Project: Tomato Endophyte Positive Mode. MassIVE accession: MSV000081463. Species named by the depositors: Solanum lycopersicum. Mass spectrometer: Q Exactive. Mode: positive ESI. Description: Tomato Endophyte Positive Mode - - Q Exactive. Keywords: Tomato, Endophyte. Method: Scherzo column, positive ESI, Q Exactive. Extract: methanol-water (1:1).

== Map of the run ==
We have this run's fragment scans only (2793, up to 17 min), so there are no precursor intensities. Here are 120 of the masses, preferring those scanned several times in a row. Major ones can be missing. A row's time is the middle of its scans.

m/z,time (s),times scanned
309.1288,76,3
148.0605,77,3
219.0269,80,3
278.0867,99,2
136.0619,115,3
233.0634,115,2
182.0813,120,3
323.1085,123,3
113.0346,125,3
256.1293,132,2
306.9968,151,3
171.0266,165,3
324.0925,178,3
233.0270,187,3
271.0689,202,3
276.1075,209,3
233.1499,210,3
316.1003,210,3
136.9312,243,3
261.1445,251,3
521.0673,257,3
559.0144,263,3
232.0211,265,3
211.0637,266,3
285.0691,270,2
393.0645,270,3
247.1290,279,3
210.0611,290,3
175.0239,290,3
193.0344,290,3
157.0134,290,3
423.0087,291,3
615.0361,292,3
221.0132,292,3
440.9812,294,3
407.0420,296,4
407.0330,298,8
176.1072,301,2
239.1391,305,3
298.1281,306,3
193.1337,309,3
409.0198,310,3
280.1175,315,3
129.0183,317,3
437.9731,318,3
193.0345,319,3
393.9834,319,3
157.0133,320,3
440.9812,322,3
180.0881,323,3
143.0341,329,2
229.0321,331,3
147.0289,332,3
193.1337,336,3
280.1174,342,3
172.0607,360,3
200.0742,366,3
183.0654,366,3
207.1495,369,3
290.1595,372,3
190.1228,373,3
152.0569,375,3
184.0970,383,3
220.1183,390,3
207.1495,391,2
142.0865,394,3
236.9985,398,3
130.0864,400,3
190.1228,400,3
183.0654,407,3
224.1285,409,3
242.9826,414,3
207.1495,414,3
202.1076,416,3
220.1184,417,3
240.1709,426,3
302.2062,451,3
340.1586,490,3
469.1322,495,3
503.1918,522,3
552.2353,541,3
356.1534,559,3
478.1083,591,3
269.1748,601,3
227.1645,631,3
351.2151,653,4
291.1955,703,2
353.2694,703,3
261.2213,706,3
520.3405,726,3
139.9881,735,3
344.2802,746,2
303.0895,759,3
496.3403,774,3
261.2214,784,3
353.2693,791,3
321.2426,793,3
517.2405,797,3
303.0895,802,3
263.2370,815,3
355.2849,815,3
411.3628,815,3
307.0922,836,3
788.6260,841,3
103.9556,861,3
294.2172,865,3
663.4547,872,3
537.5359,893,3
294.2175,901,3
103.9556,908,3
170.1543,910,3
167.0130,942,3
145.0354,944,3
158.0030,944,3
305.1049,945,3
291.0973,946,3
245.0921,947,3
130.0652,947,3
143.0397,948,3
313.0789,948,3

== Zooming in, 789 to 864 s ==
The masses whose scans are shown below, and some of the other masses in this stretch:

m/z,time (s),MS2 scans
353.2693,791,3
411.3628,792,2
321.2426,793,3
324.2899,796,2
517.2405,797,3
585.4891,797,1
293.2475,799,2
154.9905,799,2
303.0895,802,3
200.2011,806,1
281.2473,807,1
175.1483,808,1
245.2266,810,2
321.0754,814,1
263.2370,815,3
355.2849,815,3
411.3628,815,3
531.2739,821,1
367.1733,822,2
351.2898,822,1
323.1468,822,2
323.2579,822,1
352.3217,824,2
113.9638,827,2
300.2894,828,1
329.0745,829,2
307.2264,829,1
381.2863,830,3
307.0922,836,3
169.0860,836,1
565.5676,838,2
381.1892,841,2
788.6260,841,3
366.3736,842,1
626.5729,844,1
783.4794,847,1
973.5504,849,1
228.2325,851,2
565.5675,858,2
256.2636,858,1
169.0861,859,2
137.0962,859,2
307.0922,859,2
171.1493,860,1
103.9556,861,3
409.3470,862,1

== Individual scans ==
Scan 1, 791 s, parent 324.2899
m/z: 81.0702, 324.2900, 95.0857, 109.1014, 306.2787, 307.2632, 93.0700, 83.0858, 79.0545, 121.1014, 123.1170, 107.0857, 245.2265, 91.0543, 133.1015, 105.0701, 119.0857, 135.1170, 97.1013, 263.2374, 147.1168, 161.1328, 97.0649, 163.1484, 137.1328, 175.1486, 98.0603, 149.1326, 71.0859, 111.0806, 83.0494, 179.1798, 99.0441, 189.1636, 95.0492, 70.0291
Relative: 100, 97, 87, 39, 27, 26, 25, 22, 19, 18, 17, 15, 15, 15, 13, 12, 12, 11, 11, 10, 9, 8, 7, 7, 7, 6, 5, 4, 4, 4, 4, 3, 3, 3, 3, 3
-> C20H38NO2+; most likely C20H37NO2 as [M+H]+. No structure assigned. Estimated probability 0.97.
Assigned peaks: 79.0545 C6H7+; 81.0702 C6H9+; 83.0858 C6H11+; 91.0543 C7H7+; 93.0700 C7H9+; 95.0857 C7H11+; 97.0649 C6H9O+; 97.1013 C7H13+; 98.0603 C5H8NO+; 105.0701 C8H9+; 107.0857 C8H11+; 109.1014 C8H13+; 119.0857 C9H11+; 121.1014 C9H13+; 123.1170 C9H15+; 133.1015 C10H13+; 135.1170 C10H15+ (C10H23NO2 lost); 137.1328 C10H17+ (C10H21NO2 lost); 147.1168 C11H15+; 149.1326 C11H17+ (C9H21NO2 lost); 161.1328 C12H17+; 163.1484 C12H19+ (C8H19NO2 lost); 175.1486 C13H19+; 245.2265 C18H29+; 263.2374 C18H31O+ (C2H7NO lost); 306.2787 C20H36NO+ (H2O lost); 307.2632 C20H35O2+ (NH3 lost); 324.2900 C20H38NO2+ (precursor)

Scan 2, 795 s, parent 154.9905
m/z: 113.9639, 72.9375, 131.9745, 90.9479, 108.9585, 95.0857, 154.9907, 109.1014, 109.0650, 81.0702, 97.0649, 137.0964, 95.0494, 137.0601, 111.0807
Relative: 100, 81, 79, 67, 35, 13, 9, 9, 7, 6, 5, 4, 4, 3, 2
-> Likely inorganic or metal-containing ion. Estimated probability 0.80.

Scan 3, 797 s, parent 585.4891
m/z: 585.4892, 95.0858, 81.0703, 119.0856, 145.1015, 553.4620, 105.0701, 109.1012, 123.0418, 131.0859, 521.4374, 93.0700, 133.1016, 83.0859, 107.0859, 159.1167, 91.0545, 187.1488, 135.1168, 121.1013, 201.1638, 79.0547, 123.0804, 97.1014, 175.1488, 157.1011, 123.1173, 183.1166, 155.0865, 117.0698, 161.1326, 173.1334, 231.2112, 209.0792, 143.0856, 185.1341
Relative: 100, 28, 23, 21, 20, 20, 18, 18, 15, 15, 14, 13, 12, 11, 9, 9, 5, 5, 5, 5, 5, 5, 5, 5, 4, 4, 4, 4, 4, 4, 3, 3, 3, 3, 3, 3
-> The ion is C38H65O4+. Estimated probability 0.96.
Assigned peaks: 79.0547 C6H7+; 81.0703 C6H9+; 83.0859 C6H11+; 91.0545 C7H7+; 93.0700 C7H9+; 95.0858 C7H11+; 97.1014 C7H13+; 105.0701 C8H9+; 107.0859 C8H11+; 109.1012 C8H13+; 117.0698 C9H9+; 119.0856 C9H11+; 121.1013 C9H13+; 123.0804 C8H11O+; 123.1173 C9H15+; 131.0859 C10H11+; 133.1016 C10H13+; 135.1168 C10H15+; 143.0856 C11H11+; 145.1015 C11H13+; 155.0865 C12H11+; 157.1011 C12H13+; 159.1167 C12H15+; 161.1326 C12H17+; 173.1334 C13H17+; 175.1488 C13H19+; 183.1166 C14H15+; 187.1488 C14H19+; 201.1638 C15H21+; 231.2112 C17H27+; 521.4374 C36H57O2+; 553.4620 C37H61O3+ (CH4O lost); 585.4892 C38H65O4+ (precursor)

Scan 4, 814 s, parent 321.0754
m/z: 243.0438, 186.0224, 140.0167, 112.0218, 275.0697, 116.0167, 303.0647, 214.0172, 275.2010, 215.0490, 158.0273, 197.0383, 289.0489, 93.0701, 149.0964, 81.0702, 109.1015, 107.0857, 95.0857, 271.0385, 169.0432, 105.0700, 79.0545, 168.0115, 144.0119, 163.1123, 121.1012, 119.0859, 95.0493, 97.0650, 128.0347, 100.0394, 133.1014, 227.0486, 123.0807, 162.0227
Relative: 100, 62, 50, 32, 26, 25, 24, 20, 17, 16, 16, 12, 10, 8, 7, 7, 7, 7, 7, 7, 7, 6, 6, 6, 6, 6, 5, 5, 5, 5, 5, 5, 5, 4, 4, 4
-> C11H17N2O7S+; most likely C11H16N2O7S as [M+H]+. No structure assigned. Estimated probability 0.96. Likely class: Carboxylic acids and derivatives.
Assigned peaks: 79.0545 C6H7+; 81.0702 C6H9+; 93.0701 C7H9+; 95.0493 C6H7O+; 95.0857 C7H11+; 97.0650 C6H9O+; 100.0394 C4H6NO2+; 105.0700 C8H9+; 107.0857 C8H11+; 109.1015 C8H13+; 112.0218 C5H6NS+; 116.0167 C4H6NOS+; 119.0859 C9H11+; 121.1012 C9H13+ (C2H4N2O7S lost); 123.0807 C8H11O+ (C3H6N2O6S lost); 128.0347 C5H6NO3+ (C6H11NO4S lost); 133.1014 C10H13+ (CH4N2O7S lost); 140.0167 C6H6NOS+ (C5H11NO6 lost); 144.0119 C5H6NO2S+ (C6H11NO5 lost); 149.0964 C10H13O+ (CH4N2O6S lost); 158.0273 C6H8NO2S+ (C5H9NO5 lost); 162.0227 C5H8NO3S+ (C6H9NO4 lost); 163.1123 C11H15O+ (H2N2O6S lost); 168.0115 C7H6NO2S+ (C4H11NO5 lost); 169.0432 C7H9N2OS+ (C4H8O6 lost); 186.0224 C7H8NO3S+ (C4H9NO4 lost); 197.0383 C8H9N2O2S+ (C3H8O5 lost); 214.0172 C8H8NO4S+ (C3H9NO3 lost); 215.0490 C8H11N2O3S+ (C3H6O4 lost); 227.0486 C9H11N2O3S+ (C2H6O4 lost); 243.0438 C9H11N2O4S+ (C2H6O3 lost); 271.0385 C10H11N2O5S+; 275.0697 C10H15N2O5S+ (CH2O2 lost); 289.0489 C10H13N2O6S+ (CH4O lost); 303.0647 C11H15N2O6S+ (H2O lost)

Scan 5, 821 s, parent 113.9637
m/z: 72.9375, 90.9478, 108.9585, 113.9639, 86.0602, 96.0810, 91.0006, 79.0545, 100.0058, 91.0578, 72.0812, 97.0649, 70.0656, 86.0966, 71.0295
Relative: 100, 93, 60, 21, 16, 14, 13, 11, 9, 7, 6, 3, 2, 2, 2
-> Reads as iron adduct ion (FeC2H4NO+). Estimated probability 0.97.

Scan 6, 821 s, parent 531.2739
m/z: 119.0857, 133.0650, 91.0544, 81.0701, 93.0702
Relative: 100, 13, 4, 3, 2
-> Formula candidates: C33H39O6+ 0.77; C25H43N2O8S+ 0.19. If C33H39O6+: peaks explained: 133.0650 C9H9O+, 119.0857 C9H11+, 91.0544 C7H7+.

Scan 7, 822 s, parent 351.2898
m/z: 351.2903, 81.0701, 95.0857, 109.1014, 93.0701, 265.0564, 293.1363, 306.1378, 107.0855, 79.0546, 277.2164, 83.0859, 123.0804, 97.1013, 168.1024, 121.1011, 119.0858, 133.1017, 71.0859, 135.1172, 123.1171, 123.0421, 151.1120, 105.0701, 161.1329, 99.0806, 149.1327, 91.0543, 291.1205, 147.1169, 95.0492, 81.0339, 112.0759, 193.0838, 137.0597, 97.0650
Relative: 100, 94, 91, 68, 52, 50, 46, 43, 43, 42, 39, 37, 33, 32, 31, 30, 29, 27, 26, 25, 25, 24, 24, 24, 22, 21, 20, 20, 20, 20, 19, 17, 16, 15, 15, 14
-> Low-mass fragments fit 161.1329 C12H17+, 151.1120 C10H15O+, 149.1327 C11H17+, 147.1169 C11H15+, 135.1172 C10H15+, 133.1017 C10H13+, 123.1171 C9H15+, 121.1011 C9H13+, 119.0858 C9H11+, 112.0759 C6H10NO+, 109.1014 C8H13+, 107.0855 C8H11+, 105.0701 C8H9+, 99.0806 C6H11O+, 97.1013 C7H13+, 97.0650 C6H9O+, 95.0857 C7H11+, 95.0492 C6H7O+, 93.0701 C7H9+, 91.0543 C7H7+, 83.0859 C6H11+, 81.0701 C6H9+, 81.0339 C5H5O+, 79.0546 C6H7+, 71.0859 C5H11+.

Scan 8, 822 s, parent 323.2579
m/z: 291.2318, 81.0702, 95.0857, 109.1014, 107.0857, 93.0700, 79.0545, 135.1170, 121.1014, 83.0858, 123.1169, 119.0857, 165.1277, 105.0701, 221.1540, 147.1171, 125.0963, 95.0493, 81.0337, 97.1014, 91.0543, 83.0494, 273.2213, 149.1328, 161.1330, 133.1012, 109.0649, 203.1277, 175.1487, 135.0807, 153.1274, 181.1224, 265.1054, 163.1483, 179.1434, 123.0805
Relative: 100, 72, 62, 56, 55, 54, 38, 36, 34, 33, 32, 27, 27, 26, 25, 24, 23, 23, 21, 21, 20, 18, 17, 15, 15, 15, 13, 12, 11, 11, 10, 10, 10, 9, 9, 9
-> The ion is C20H35O3+. Estimated probability 1.00.
Assigned peaks: 79.0545 C6H7+; 81.0337 C5H5O+; 81.0702 C6H9+; 83.0494 C5H7O+; 83.0858 C6H11+; 91.0543 C7H7+; 93.0700 C7H9+; 95.0493 C6H7O+; 95.0857 C7H11+; 97.1014 C7H13+; 105.0701 C8H9+; 107.0857 C8H11+; 109.0649 C7H9O+; 109.1014 C8H13+; 119.0857 C9H11+; 121.1014 C9H13+; 123.0805 C8H11O+; 123.1169 C9H15+; 125.0963 C8H13O+ (C12H22O2 lost); 133.1012 C10H13+ (C10H22O3 lost); 135.0807 C9H11O+ (C11H24O2 lost); 135.1170 C10H15+ (C10H20O3 lost); 147.1171 C11H15+ (C9H20O3 lost); 149.1328 C11H17+ (C9H18O3 lost); 153.1274 C10H17O+ (C10H18O2 lost); 161.1330 C12H17+ (C8H18O3 lost); 163.1483 C12H19+ (C8H16O3 lost); 165.1277 C11H17O+ (C9H18O2 lost); 175.1487 C13H19+ (C7H16O3 lost); 179.1434 C12H19O+ (C8H16O2 lost); 181.1224 C11H17O2+ (C9H18O lost); 221.1540 C14H21O2+ (C6H14O lost); 273.2213 C19H29O+; 291.2318 C19H31O2+ (CH4O lost)

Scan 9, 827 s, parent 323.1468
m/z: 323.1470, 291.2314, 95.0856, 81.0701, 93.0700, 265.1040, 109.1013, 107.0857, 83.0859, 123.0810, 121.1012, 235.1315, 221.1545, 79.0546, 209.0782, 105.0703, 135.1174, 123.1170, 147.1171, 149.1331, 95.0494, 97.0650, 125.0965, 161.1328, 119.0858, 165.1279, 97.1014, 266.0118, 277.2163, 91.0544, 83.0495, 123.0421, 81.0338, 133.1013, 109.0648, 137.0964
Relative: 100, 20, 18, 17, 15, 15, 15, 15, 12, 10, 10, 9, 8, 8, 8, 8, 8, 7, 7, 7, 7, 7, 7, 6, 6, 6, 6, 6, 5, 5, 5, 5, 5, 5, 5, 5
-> Tentative composition C15H24NaO6+. Estimated probability 0.66.
Assigned peaks: 79.0546 C6H7+; 81.0338 C5H5O+; 81.0701 C6H9+; 83.0495 C5H7O+; 83.0859 C6H11+; 91.0544 C7H7+; 93.0700 C7H9+; 95.0494 C6H7O+; 95.0856 C7H11+; 97.0650 C6H9O+; 97.1014 C7H13+; 105.0703 C8H9+; 107.0857 C8H11+; 109.0648 C7H9O+; 109.1013 C8H13+; 119.0858 C9H11+; 121.1012 C9H13+; 123.0421 C5H8NaO2+; 123.0810 C8H11O+; 123.1170 C9H15+; 125.0965 C8H13O+ (C7H11NaO5 lost); 133.1013 C10H13+ (C5H11NaO6 lost); 135.1174 C10H15+ (C5H9NaO6 lost); 137.0964 C9H13O+ (C6H11NaO5 lost); 147.1171 C11H15+ (C4H9NaO6 lost); 149.1331 C11H17+ (C4H7NaO6 lost); 161.1328 C12H17+ (C3H7NaO6 lost); 165.1279 C11H17O+ (C4H7NaO5 lost); 209.0782 C9H14NaO4+ (C6H10O2 lost); 221.1545 C14H21O2+ (CH3NaO4 lost); 235.1315 C12H20NaO3+ (C3H4O3 lost); 265.1040 C12H18NaO5+ (C3H6O lost); 323.1470 C15H24NaO6+ (precursor)

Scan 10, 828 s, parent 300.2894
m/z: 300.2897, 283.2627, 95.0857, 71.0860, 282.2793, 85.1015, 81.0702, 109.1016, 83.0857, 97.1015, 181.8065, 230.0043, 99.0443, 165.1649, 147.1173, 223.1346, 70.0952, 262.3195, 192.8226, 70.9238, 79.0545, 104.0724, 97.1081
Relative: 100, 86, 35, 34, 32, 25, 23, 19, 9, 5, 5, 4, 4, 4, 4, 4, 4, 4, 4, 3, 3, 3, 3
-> Likely Palmitoylethanolamide, CCCCCCCCCCCCCCCC(=O)NCCO or a close isomer (C18H37NO2, [M+H]+). Estimated probability 0.73.
Assigned peaks: 71.0860 C5H11+; 79.0545 C6H7+; 81.0702 C6H9+; 83.0857 C6H11+; 85.1015 C6H13+; 95.0857 C7H11+; 97.1015 C7H13+; 99.0443 C5H7O2+; 109.1016 C8H13+; 147.1173 C11H15+; 282.2793 C18H36NO+ (H2O lost); 283.2627 C18H35O2+ (NH3 lost); 300.2897 C18H38NO2+ (precursor)

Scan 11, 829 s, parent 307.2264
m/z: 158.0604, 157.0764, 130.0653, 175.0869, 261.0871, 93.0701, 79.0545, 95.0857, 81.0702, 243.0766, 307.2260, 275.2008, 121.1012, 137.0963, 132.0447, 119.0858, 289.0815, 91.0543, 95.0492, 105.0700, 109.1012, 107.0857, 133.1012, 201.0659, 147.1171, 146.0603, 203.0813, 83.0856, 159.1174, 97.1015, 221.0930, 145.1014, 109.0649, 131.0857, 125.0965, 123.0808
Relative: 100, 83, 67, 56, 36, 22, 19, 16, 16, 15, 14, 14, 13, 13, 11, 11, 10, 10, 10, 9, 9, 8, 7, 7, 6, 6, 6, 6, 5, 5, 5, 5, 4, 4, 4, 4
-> The ion is C19H31O3+. Much of the strong signal is not assigned to this ion.

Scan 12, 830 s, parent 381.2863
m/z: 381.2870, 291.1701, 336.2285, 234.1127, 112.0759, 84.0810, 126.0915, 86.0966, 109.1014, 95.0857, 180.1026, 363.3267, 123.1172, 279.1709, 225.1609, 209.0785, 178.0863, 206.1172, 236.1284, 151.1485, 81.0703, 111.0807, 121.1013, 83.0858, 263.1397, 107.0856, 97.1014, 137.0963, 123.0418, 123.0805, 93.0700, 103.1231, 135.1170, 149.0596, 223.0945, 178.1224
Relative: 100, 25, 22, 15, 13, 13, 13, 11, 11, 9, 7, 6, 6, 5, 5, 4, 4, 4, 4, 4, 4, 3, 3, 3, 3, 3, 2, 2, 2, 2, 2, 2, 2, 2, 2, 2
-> Tentative composition C20H37N4O3+. This scan alone may not settle the call. Estimated probability 0.71.
Structure candidates for C20H36N4O3 [M+H]+, most likely first: CCCCN1C(=O)C(CC(=O)NCCCN(C)C)CC(C(=O)N(C)C)=C1C: 25%; something else: 75%
Assigned peaks: 81.0703 C6H9+; 83.0858 C6H11+; 84.0810 C5H10N+; 86.0966 C5H12N+; 93.0700 C7H9+; 95.0857 C7H11+; 97.1014 C7H13+; 103.1231 C5H15N2+; 107.0856 C8H11+; 109.1014 C8H13+; 111.0807 C7H11O+; 112.0759 C6H10NO+; 121.1013 C9H13+; 123.0805 C8H11O+; 123.1172 C9H15+; 126.0915 C7H12NO+; 135.1170 C10H15+; 137.0963 C9H13O+; 149.0596 C9H9O2+; 151.1485 C11H19+; 178.0863 C10H12NO2+; 178.1224 C11H16NO+; 180.1026 C10H14NO2+; 206.1172 C12H16NO2+ (C8H21N3O lost); 225.1609 C12H21N2O2+ (C8H16N2O lost); 236.1284 C13H18NO3+ (C7H19N3 lost); 279.1709 C15H23N2O3+ (C5H14N2 lost); 336.2285 C18H30N3O3+ (C2H7N lost); 381.2870 C20H37N4O3+ (precursor)

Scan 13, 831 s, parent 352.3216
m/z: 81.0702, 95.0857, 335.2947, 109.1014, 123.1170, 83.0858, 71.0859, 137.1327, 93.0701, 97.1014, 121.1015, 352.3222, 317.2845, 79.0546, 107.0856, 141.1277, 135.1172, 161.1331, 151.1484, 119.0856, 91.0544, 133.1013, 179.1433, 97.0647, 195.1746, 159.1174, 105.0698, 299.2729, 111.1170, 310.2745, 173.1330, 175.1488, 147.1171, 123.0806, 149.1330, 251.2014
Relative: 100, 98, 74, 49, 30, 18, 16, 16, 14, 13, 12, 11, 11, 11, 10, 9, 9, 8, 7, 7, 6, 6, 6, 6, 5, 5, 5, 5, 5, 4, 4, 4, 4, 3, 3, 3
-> A weak lead: FA 22:3, C22H38O2, [M+NH4]+. Estimated probability 0.55.
Assigned peaks: 71.0859 C5H11+; 79.0546 C6H7+; 81.0702 C6H9+; 83.0858 C6H11+; 91.0544 C7H7+; 93.0701 C7H9+; 95.0857 C7H11+; 97.0647 C6H9O+; 97.1014 C7H13+; 105.0698 C8H9+; 107.0856 C8H11+; 109.1014 C8H13+; 111.1170 C8H15+; 119.0856 C9H11+; 121.1015 C9H13+; 123.1170 C9H15+; 133.1013 C10H13+; 135.1172 C10H15+; 137.1327 C10H17+; 141.1277 C9H17O+; 151.1484 C11H19+; 159.1174 C12H15+; 161.1331 C12H17+; 179.1433 C12H19O+ (C10H23NO lost); 195.1746 C13H23O+ (C9H19NO lost); 299.2729 C22H35+ (2 H2O + NH3 lost); 310.2745 C19H36NO2+ (C3H6 lost); 317.2845 C22H37O+ (H2O + NH3 lost); 335.2947 C22H39O2+ (NH3 lost); 352.3222 C22H42NO2+ (precursor)

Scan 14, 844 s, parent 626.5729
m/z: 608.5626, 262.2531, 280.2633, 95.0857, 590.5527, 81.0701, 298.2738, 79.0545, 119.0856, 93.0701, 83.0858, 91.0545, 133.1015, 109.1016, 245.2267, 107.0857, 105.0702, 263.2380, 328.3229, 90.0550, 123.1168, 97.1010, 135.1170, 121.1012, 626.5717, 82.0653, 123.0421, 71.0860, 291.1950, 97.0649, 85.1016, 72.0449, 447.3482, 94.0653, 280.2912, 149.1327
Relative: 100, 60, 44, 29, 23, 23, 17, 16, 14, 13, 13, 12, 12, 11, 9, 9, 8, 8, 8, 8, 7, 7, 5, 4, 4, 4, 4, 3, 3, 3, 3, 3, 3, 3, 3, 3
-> The ion is C38H76NO5+. Estimated probability 1.00. Likely class: Sphingolipids.
Assigned peaks: 79.0545 C6H7+; 81.0701 C6H9+; 83.0858 C6H11+; 90.0550 C3H8NO2+; 91.0545 C7H7+; 93.0701 C7H9+; 95.0857 C7H11+; 97.1010 C7H13+; 105.0702 C8H9+; 107.0857 C8H11+; 109.1016 C8H13+; 119.0856 C9H11+; 121.1012 C9H13+; 123.1168 C9H15+; 133.1015 C10H13+; 135.1170 C10H15+; 245.2267 C18H29+; 262.2531 C18H32N+; 263.2380 C18H31O+; 280.2633 C18H34NO+; 298.2738 C18H36NO2+; 328.3229 C20H42NO2+; 590.5527 C38H72NO3+ (2 H2O lost); 608.5626 C38H74NO4+ (H2O lost); 626.5717 C38H76NO5+ (precursor)

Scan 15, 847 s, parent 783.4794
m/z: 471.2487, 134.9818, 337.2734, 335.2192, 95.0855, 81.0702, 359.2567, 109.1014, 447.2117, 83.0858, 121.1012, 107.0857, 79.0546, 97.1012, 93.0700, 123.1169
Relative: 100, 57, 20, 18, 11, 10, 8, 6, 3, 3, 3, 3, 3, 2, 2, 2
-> Low-mass fragments fit 109.1014 C8H13+, 95.0855 C7H11+, 81.0702 C6H9+.

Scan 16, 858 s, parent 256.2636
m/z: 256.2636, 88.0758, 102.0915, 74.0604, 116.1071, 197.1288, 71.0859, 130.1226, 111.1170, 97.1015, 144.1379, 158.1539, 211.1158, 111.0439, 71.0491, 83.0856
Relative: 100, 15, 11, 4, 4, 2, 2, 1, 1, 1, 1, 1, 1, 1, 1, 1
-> C16H33NO, [M+H]+: Palmitamide or an isomer (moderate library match). CCCCCCCCCCCCCCCC(N)=O In shorthand, FA 16:0 amide. Branching and double-bond position are not determined by this spectrum.
Assigned peaks: 71.0491 C4H7O+ (C12H27N lost); 71.0859 C5H11+ (C11H23NO lost); 74.0604 C3H8NO+ (C13H26 lost); 83.0856 C6H11+ (C10H23NO lost); 88.0758 C4H10NO+ (C12H24 lost); 97.1015 C7H13+ (C9H21NO lost); 102.0915 C5H12NO+ (C11H22 lost); 116.1071 C6H14NO+ (C10H20 lost); 130.1226 C7H16NO+ (C9H18 lost); 144.1379 C8H18NO+ (C8H16 lost); 158.1539 C9H20NO+ (C7H14 lost); 256.2636 C16H34NO+ (precursor)

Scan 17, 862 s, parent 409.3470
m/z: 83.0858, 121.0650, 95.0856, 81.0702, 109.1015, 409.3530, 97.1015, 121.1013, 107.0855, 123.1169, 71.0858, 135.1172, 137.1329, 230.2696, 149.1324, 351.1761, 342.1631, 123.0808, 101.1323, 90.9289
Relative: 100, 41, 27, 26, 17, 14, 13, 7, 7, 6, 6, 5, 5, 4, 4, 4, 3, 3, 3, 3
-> The ion is C29H45O+. Estimated probability 1.00. Likely class: Steroids and steroid derivatives.
Assigned peaks: 71.0858 C5H11+; 81.0702 C6H9+; 83.0858 C6H11+; 95.0856 C7H11+; 97.1015 C7H13+; 107.0855 C8H11+; 109.1015 C8H13+; 121.0650 C8H9O+; 121.1013 C9H13+; 123.1169 C9H15+; 135.1172 C10H15+; 137.1329 C10H17+

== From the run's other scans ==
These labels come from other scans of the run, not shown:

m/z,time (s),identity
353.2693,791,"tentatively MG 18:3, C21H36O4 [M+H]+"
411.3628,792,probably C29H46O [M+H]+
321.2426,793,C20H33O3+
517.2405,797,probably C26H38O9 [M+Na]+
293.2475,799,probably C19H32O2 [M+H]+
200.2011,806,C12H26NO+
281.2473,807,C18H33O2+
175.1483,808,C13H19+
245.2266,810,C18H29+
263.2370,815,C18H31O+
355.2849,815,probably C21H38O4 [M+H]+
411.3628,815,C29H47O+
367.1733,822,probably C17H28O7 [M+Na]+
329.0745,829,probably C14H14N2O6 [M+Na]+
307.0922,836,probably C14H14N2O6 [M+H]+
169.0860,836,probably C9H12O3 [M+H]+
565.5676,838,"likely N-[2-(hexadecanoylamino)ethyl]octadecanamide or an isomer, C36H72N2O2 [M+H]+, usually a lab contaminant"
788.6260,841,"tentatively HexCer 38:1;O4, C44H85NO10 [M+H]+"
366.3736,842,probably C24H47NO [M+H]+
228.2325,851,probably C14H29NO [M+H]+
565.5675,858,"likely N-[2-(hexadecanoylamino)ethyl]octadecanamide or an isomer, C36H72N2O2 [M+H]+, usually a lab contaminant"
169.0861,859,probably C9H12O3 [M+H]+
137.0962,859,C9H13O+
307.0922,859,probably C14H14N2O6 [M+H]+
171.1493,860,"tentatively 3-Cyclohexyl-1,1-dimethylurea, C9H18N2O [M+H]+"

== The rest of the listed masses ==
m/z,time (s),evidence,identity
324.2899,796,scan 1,probably C20H37NO2 [M+H]+
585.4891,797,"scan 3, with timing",probably [2M+H]+ of the molecule that gives 293.2475 (C19H32O2)
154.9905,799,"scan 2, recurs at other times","probably an inorganic or metal-containing ion (perhaps background, or a peak's tail)"
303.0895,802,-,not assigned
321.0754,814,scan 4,probably C11H16N2O7S [M+H]+
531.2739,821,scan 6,not assigned
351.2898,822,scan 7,not assigned
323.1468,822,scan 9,tentatively C15H24NaO6+
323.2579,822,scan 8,C20H35O3+
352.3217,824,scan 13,"tentatively FA 22:3, C22H38O2 [M+NH4]+"
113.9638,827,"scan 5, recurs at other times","probably an iron adduct ion (perhaps background, or a peak's tail)"
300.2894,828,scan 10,"likely Palmitoylethanolamide or an isomer, C18H37NO2 [M+H]+"
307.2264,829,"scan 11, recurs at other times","probably C19H31O3+ (the spectrum may be mixed) (perhaps background, or a peak's tail)"
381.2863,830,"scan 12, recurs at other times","tentatively C20H37N4O3+ (perhaps background, or a peak's tail)"
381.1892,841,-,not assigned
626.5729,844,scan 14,C38H76NO5+
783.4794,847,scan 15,not assigned
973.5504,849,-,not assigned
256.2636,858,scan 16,"tentatively Palmitamide or an isomer, C16H33NO [M+H]+, usually a lab contaminant"
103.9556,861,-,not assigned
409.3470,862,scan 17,C29H45O+

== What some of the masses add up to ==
- At 799 s, 2 masses probably come from one molecule, C19H32O2: 293.2475 [M+H]+ and 585.4891 [2M+H]+.